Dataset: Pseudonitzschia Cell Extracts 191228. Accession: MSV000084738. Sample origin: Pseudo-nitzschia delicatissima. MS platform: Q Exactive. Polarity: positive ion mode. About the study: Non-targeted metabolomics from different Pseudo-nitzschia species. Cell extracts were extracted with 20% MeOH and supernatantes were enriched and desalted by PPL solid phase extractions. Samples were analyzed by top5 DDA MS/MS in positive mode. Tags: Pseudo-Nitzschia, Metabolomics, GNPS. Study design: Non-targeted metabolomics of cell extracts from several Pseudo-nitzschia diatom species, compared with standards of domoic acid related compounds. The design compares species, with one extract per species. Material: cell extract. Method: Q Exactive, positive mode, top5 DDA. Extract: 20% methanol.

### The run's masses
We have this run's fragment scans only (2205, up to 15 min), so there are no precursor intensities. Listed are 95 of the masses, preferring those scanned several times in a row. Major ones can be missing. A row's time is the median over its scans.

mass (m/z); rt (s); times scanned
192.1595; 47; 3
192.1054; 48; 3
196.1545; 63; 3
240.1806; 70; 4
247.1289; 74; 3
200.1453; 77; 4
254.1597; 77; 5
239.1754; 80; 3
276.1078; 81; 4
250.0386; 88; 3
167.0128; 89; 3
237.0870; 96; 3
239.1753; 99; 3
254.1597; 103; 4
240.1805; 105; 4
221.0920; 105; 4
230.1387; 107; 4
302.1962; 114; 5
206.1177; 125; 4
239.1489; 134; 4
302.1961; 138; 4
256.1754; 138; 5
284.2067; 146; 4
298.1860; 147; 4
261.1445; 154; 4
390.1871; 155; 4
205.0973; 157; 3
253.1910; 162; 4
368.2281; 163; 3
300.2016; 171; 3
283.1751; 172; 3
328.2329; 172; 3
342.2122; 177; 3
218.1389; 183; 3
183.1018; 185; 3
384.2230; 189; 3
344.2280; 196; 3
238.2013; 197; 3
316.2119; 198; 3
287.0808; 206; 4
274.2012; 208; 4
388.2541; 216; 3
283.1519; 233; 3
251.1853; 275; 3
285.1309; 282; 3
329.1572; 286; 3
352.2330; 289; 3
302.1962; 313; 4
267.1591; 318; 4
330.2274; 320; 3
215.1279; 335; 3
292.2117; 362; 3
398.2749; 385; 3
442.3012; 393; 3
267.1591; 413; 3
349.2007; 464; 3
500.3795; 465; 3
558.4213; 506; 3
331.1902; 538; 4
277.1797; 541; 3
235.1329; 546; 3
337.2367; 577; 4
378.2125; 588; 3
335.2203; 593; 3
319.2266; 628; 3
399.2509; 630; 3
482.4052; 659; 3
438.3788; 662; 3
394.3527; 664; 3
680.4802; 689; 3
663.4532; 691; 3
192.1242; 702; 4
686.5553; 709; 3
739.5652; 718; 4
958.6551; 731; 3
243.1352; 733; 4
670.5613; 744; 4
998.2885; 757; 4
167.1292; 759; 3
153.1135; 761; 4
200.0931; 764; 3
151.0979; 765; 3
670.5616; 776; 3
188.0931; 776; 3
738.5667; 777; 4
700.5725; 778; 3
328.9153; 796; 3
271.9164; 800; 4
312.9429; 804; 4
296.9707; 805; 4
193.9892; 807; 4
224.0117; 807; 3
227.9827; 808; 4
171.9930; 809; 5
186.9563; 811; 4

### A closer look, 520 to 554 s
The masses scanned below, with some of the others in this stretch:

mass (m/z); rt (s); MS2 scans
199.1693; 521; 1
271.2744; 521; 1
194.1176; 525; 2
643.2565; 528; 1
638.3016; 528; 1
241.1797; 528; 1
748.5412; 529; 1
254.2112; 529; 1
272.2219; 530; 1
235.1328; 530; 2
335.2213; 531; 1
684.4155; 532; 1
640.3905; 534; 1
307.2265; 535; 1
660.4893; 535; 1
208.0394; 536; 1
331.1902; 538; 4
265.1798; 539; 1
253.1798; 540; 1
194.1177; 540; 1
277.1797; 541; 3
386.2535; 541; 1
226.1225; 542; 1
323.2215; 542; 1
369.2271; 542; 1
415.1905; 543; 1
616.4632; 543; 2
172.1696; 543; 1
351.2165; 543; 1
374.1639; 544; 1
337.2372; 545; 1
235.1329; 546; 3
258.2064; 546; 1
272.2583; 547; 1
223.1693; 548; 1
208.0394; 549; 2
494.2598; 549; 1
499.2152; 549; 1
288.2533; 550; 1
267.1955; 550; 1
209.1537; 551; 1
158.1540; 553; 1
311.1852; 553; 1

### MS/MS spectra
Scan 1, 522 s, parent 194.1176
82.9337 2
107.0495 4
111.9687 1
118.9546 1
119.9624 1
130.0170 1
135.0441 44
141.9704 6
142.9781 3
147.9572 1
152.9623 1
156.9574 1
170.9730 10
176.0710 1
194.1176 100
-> Ion formula probably C11H16NO2+. This spectrum alone may not be enough to confirm it.
Peak formulas, by exact mass:
  107.0495 = C7H7O+ (loss of C4H9NO)
  135.0441 = C8H7O2+ (loss of C3H9N)
  194.1176 = C11H16NO2+ precursor

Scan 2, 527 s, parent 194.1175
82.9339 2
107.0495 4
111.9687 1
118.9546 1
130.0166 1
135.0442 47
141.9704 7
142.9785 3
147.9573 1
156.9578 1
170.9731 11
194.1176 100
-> Ion formula probably C11H16NO2+. This spectrum alone may not be enough to confirm it.
Peak formulas, by exact mass:
  107.0495 = C7H7O+ (loss of C4H9NO)
  135.0442 = C8H7O2+ (loss of C3H9N)
  194.1176 = C11H16NO2+ precursor

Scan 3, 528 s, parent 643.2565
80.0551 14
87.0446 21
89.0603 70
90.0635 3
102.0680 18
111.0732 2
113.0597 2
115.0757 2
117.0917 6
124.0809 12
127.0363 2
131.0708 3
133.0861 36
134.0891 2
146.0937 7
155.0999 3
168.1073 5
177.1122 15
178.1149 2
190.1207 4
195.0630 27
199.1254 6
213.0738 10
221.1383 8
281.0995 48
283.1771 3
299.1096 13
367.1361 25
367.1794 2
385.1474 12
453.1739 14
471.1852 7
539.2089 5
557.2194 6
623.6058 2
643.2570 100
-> [M+Na]+ of C28H44O15, probably CC(O)CC(=O)OC(C)CC(=O)OC(C)CC(=O)OC(C)CC(=O)OC(C)CC(=O)OC(C)CC(=O)OC(C)CC(=O)O. Class: Carboxylic acids and derivatives. Another ion of the same compound would help confirm this.
Peak formulas, by exact mass:
  87.0446 = C4H7O2+
  89.0603 = C4H9O2+
  117.0917 = C6H13O2+
  131.0708 = C6H11O3+
  133.0861 = C6H13O3+
  177.1122 = C8H17O4+
  195.0630 = C8H12NaO4+
  213.0738 = C8H14NaO5+
  221.1383 = C10H21O5+
  281.0995 = C12H18NaO6+
  385.1474 = C16H26NaO9+
  453.1739 = C20H30NaO10+
  471.1852 = C20H32NaO11+
  643.2570 = C28H44NaO15+ precursor

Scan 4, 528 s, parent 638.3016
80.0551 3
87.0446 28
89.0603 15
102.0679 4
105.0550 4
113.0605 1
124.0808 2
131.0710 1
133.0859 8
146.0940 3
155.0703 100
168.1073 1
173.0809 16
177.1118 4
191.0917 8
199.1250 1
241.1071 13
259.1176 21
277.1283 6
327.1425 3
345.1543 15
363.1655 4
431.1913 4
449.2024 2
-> Comes out with scan 3, and together they fit one molecule, C28H44O15, as [M+Na]+ there and [M+NH4]+ here. [M+NH4]+ of C28H44O15, probably CC(O)CC(=O)OC(C)CC(=O)OC(C)CC(=O)OC(C)CC(=O)OC(C)CC(=O)OC(C)CC(=O)OC(C)CC(=O)O. Class: Carboxylic acids and derivatives.
Candidates for C28H44O15 [M+NH4]+, with the chance of each:
  CC(O)CC(=O)OC(C)CC(=O)OC(C)CC(=O)OC(C)CC(=O)OC(C)CC(=O)OC(C)CC(=O)OC(C)CC(=O)O: 0.74
  none of these: 0.26
Peak formulas, by exact mass:
  87.0446 = C4H7O2+
  89.0603 = C4H9O2+
  133.0859 = C6H13O3+
  155.0703 = C8H11O3+
  173.0809 = C8H13O4+
  191.0917 = C8H15O5+
  241.1071 = C12H17O5+
  259.1176 = C12H19O6+
  277.1283 = C12H21O7+
  345.1543 = C16H25O8+
  363.1655 = C16H27O9+
  431.1913 = C20H31O10+

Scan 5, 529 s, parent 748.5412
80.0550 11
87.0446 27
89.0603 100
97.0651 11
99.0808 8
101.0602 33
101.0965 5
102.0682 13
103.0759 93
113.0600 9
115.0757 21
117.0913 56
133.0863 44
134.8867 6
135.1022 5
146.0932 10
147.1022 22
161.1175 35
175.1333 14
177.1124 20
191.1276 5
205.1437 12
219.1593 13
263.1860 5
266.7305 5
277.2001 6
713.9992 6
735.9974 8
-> Ion C36H78NO14+, likely [M+NH4]+ of C36H74O14; structure open.
Peak formulas, by exact mass:
  87.0446 = C4H7O2+
  89.0603 = C4H9O2+
  97.0651 = C6H9O+
  99.0808 = C6H11O+
  101.0602 = C5H9O2+
  101.0965 = C6H13O+
  103.0759 = C5H11O2+
  113.0600 = C6H9O2+
  115.0757 = C6H11O2+
  117.0913 = C6H13O2+
  133.0863 = C6H13O3+
  135.1022 = C6H15O3+
  147.1022 = C7H15O3+
  161.1175 = C8H17O3+
  175.1333 = C9H19O3+
  177.1124 = C8H17O4+
  191.1276 = C9H19O4+
  205.1437 = C10H21O4+
  219.1593 = C11H23O4+
  263.1860 = C13H27O5+

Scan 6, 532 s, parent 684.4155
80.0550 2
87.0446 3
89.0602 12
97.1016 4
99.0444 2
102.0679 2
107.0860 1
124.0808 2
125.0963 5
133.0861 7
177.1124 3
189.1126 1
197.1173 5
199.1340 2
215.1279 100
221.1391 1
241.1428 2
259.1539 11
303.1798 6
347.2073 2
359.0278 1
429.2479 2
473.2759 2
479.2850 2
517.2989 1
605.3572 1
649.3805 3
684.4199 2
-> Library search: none. No formula scored well. By mass alone: 133.0861 C6H13O3+, 125.0963 C8H13O+, 89.0602 C4H9O2+.

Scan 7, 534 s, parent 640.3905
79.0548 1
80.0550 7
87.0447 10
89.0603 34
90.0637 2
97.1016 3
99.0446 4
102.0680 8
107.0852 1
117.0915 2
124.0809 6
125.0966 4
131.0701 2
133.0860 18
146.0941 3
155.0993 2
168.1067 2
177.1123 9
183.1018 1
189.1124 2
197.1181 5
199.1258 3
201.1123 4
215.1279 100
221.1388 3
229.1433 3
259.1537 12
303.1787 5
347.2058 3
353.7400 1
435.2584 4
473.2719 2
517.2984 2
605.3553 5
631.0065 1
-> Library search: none. No formula scored well. By mass alone: 133.0860 C6H13O3+, 89.0603 C4H9O2+, 87.0447 C4H7O2+.

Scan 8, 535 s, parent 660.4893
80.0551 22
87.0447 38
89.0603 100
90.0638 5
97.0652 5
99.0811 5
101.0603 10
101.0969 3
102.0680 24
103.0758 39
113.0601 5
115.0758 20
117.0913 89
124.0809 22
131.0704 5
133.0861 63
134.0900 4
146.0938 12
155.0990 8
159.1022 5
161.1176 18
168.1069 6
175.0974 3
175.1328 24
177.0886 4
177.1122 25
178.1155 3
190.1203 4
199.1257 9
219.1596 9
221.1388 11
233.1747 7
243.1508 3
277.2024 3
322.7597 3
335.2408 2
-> Ion C32H70NO12+, likely [M+NH4]+ of C32H66O12; structure open.
Peak formulas, by exact mass:
  87.0447 = C4H7O2+
  89.0603 = C4H9O2+
  97.0652 = C6H9O+
  99.0811 = C6H11O+
  101.0603 = C5H9O2+
  103.0758 = C5H11O2+
  113.0601 = C6H9O2+
  115.0758 = C6H11O2+
  117.0913 = C6H13O2+
  131.0704 = C6H11O3+
  133.0861 = C6H13O3+
  159.1022 = C8H15O3+
  161.1176 = C8H17O3+
  175.1328 = C9H19O3+
  177.1122 = C8H17O4+
  219.1596 = C11H23O4+
  221.1388 = C10H21O5+
  233.1747 = C12H25O4+

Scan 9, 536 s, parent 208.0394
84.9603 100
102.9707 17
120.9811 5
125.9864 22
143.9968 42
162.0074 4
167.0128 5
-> Reads as calcium adduct ion (CaC7H10N3O2+).

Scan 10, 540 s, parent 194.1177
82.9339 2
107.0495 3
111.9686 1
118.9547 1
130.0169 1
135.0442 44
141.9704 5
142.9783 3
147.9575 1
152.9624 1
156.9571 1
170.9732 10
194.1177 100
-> Ion formula probably C11H16NO2+. This spectrum alone may not be enough to confirm it.
Peak formulas, by exact mass:
  107.0495 = C7H7O+ (loss of C4H9NO)
  135.0442 = C8H7O2+ (loss of C3H9N)
  194.1177 = C11H16NO2+ precursor

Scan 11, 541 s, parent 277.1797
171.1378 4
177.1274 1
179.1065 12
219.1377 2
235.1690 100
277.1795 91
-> Ion C17H25O3+, likely [M+H]+ of C17H24O3; structure open.
Candidates for C17H24O3 [M+H]+, with the chance of each:
  (3,6-ditert-butyl-2-formylphenyl) acetate, CC(=O)Oc1c(C(C)(C)C)ccc(C(C)(C)C)c1C=O: 0.09
  (2,6-ditert-butyl-4-formylphenyl) acetate, CC(=O)Oc1c(C(C)(C)C)cc(C=O)cc1C(C)(C)C: 0.04
  CC(=O)OC=C1C=C(C(C)(C)C)C(=O)C(C(C)(C)C)=C1: 0.03
  none of these: 0.84
Peak formulas, by exact mass:
  179.1065 = C11H15O2+ (loss of C6H10O)
  235.1690 = C15H23O2+ (loss of C2H2O)
  277.1795 = C17H25O3+ precursor

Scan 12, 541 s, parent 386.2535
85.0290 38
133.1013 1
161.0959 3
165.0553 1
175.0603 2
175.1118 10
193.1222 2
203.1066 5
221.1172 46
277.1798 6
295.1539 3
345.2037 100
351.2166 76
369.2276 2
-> Ion C20H36NO6+, likely [M+NH4]+ of C20H32O6; structure open. Some main peaks are unassigned, so the spectrum may be mixed.

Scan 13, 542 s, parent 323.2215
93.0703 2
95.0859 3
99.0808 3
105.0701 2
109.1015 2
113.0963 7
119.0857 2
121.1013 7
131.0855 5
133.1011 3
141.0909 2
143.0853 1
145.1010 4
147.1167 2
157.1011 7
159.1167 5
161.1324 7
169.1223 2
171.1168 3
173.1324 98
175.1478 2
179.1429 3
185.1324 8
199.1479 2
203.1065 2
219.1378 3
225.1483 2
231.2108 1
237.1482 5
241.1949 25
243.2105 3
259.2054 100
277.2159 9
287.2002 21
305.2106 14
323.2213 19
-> Ion C19H31O4+, likely [M+H]+ of C19H30O4; structure open.
Peak formulas, by exact mass:
  113.0963 = C7H13O+
  121.1013 = C9H13+
  131.0855 = C10H11+
  145.1010 = C11H13+
  157.1011 = C12H13+
  159.1167 = C12H15+
  161.1324 = C12H17+
  173.1324 = C13H17+
  237.1482 = C14H21O3+ (loss of C5H10O)
  241.1949 = C18H25+
  259.2054 = C18H27O+ (loss of CH2O2 + H2O)
  277.2159 = C18H29O2+ (loss of CH2O2)
  323.2213 = C19H31O4+ precursor

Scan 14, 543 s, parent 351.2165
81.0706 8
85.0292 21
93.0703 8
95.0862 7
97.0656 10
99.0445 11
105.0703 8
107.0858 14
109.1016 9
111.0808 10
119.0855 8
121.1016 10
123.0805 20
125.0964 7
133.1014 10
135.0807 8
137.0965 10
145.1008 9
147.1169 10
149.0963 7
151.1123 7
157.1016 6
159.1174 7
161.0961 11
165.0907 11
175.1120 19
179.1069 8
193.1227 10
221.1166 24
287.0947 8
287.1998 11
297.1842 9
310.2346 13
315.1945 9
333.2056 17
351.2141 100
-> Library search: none. No formula scored well. Precursor loses H2O to 333.2056. By mass alone: 161.0961 C11H13O+, 159.1174 C12H15+, 157.1016 C12H13+, 151.1123 C10H15O+, 149.0963 C10H13O+, 147.1169 C11H15+, 137.0965 C9H13O+, 135.0807 C9H11O+, 133.1014 C10H13+, 125.0964 C8H13O+, 123.0805 C8H11O+, 121.1016 C9H13+, 119.0855 C9H11+, 111.0808 C7H11O+, 109.1016 C8H13+, 107.0858 C8H11+, 105.0703 C8H9+, 99.0445 C5H7O2+, 93.0703 C7H9+.

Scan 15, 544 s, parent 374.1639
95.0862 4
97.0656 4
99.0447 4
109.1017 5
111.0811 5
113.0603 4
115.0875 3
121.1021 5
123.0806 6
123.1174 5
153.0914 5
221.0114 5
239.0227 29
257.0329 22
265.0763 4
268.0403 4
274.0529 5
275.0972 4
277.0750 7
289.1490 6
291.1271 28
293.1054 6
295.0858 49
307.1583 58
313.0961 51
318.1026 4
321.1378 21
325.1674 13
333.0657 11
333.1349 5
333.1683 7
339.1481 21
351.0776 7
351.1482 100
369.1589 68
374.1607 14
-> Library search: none. No formula scored well. By mass alone: 153.0914 C9H13O2+, 123.0806 C8H11O+.

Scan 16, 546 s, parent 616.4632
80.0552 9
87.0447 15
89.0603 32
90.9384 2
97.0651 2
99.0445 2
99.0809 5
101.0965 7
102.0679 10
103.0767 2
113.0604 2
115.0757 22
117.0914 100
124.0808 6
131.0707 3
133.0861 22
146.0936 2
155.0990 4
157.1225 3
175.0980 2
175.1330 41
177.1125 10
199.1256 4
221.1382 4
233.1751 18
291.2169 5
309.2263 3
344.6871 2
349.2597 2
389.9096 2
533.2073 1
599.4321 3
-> [M+NH4]+ of C30H62O11; probably PPG (10), CC(O)COC(C)COC(C)COC(C)COC(C)COC(C)COC(C)COC(C)COC(C)COC(C)CO or a near isomer. Class: Organooxygen compounds.
Candidates for C30H62O11 [M+NH4]+, with the chance of each:
  PPG (10), CC(O)COC(C)COC(C)COC(C)COC(C)COC(C)COC(C)COC(C)COC(C)COC(C)CO: 0.45
  CC(O)COC(C)COC(C)COC(C)COC(C)COCC(C)OCC(C)OCC(C)OCC(C)OCC(C)O: 0.10
  none of these: 0.45
Peak formulas, by exact mass:
  87.0447 = C4H7O2+
  89.0603 = C4H9O2+
  99.0809 = C6H11O+
  101.0965 = C6H13O+
  115.0757 = C6H11O2+
  117.0914 = C6H13O2+
  133.0861 = C6H13O3+
  175.1330 = C9H19O3+
  177.1125 = C8H17O4+
  221.1382 = C10H21O5+
  233.1751 = C12H25O4+
  291.2169 = C15H31O5+

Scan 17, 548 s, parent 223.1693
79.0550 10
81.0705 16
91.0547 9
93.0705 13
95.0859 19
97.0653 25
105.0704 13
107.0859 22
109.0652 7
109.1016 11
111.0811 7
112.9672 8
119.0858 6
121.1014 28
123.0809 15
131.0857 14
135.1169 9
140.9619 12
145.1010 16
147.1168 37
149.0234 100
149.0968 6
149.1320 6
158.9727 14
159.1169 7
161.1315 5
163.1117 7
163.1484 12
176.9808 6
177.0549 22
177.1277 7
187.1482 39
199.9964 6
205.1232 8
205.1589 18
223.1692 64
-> Ion formula C14H23O2+; adduct and structure open.
Peak formulas, by exact mass:
  79.0550 = C6H7+
  81.0705 = C6H9+
  91.0547 = C7H7+
  93.0705 = C7H9+
  95.0859 = C7H11+
  97.0653 = C6H9O+
  105.0704 = C8H9+
  107.0859 = C8H11+
  109.0652 = C7H9O+
  109.1016 = C8H13+
  111.0811 = C7H11O+
  119.0858 = C9H11+
  121.1014 = C9H13+
  123.0809 = C8H11O+
  135.1169 = C10H15+ (loss of C4H8O2)
  145.1010 = C11H13+
  147.1168 = C11H15+ (loss of C3H8O2)
  149.0968 = C10H13O+ (loss of C4H10O)
  149.1320 = C11H17+ (loss of C3H6O2)
  159.1169 = C12H15+
  163.1117 = C11H15O+ (loss of C3H8O)
  163.1484 = C12H19+ (loss of C2H4O2)
  177.1277 = C12H17O+ (loss of C2H6O)
  187.1482 = C14H19+ (loss of 2 H2O)
  205.1589 = C14H21O+ (loss of H2O)
  223.1692 = C14H23O2+ precursor

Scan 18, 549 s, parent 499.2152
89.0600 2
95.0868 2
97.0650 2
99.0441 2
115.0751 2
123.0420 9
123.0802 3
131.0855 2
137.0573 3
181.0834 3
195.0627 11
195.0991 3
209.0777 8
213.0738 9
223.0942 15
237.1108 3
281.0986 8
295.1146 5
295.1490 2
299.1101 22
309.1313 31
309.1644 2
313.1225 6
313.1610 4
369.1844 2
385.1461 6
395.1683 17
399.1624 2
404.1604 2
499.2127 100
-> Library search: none. No formula scored well. By mass alone: 131.0855 C10H11+, 99.0441 C5H7O2+, 97.0650 C6H9O+, 89.0600 C4H9O2+.

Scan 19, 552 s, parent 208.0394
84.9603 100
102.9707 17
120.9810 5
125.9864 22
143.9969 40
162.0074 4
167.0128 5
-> Reads as calcium adduct ion (CaC7H10N3O2+).

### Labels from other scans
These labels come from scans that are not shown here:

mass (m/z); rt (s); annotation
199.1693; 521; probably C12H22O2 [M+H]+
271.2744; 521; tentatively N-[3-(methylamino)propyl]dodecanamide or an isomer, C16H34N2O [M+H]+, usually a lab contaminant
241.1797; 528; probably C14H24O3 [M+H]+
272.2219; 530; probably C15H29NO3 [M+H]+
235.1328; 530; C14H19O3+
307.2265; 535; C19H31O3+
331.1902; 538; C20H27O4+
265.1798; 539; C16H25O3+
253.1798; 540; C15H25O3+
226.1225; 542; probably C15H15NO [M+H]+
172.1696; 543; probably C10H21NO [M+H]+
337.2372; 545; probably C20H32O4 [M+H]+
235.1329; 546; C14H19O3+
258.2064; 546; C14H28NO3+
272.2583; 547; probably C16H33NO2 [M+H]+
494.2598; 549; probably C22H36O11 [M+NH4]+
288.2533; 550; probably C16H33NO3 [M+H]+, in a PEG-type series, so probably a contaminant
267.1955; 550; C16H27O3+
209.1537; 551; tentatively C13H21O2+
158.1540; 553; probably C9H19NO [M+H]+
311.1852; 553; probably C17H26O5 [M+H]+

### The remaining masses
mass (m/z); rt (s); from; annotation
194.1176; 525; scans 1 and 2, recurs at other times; tentatively C11H16NO2+ (perhaps background, or a peak's tail)
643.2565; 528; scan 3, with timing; probably [M+Na]+ of the molecule that gives 638.3016 (C28H44O15), usually a lab contaminant
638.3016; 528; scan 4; likely CC(O)CC(=O)OC(C)CC(=O)OC(C)CC(=O)OC(C)CC(=O)OC(C)CC(=O)OC(C)CC(=O)OC(C)CC(=O)O, C28H44O15 [M+NH4]+, usually a lab contaminant
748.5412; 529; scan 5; probably C36H74O14 [M+NH4]+
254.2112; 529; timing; probably [M+H-H2O]+ of the molecule that gives 272.2219 (C15H29NO3)
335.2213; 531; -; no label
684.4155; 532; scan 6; no label
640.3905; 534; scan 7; no label
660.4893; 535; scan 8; probably C32H66O12 [M+NH4]+
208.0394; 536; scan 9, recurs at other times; probably a calcium adduct ion (perhaps background, or a peak's tail)
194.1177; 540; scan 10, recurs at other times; tentatively C11H16NO2+ (perhaps background, or a peak's tail)
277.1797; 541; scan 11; probably C17H24O3 [M+H]+
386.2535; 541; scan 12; probably C20H32O6 [M+NH4]+ (the spectrum may be mixed)
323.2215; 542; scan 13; probably C19H30O4 [M+H]+
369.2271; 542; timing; probably [M+H]+ of the molecule that gives 386.2535 (C20H32O6)
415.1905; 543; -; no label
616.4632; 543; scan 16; likely PPG (10) or an isomer, C30H62O11 [M+NH4]+, usually a lab contaminant
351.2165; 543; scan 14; no label
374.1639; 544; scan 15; no label
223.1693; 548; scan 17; C14H23O2+
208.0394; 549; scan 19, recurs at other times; probably a calcium adduct ion (perhaps background, or a peak's tail)
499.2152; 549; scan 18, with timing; probably [M+Na]+ of the molecule that gives 494.2598 (C22H36O11)

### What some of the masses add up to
- At 528 s, 2 masses probably come from one molecule, likely CC(O)CC(=O)OC(C)CC(=O)OC(C)CC(=O)OC(C)CC(=O)OC(C)CC(=O)OC(C)CC(=O)OC(C)CC(=O)O (C28H44O15), usually a lab contaminant: 638.3016 [M+NH4]+ and 643.2565 [M+Na]+.
- At 530 s, 2 masses probably come from one molecule, C15H29NO3: 272.2219 [M+H]+ and 254.2112 [M+H-H2O]+.
- At 541 s, 2 masses probably come from one molecule, C20H32O6: 386.2535 [M+NH4]+ and 369.2271 [M+H]+.
- At 549 s, 2 masses probably come from one molecule, C22H36O11: 494.2598 [M+NH4]+ and 499.2152 [M+Na]+.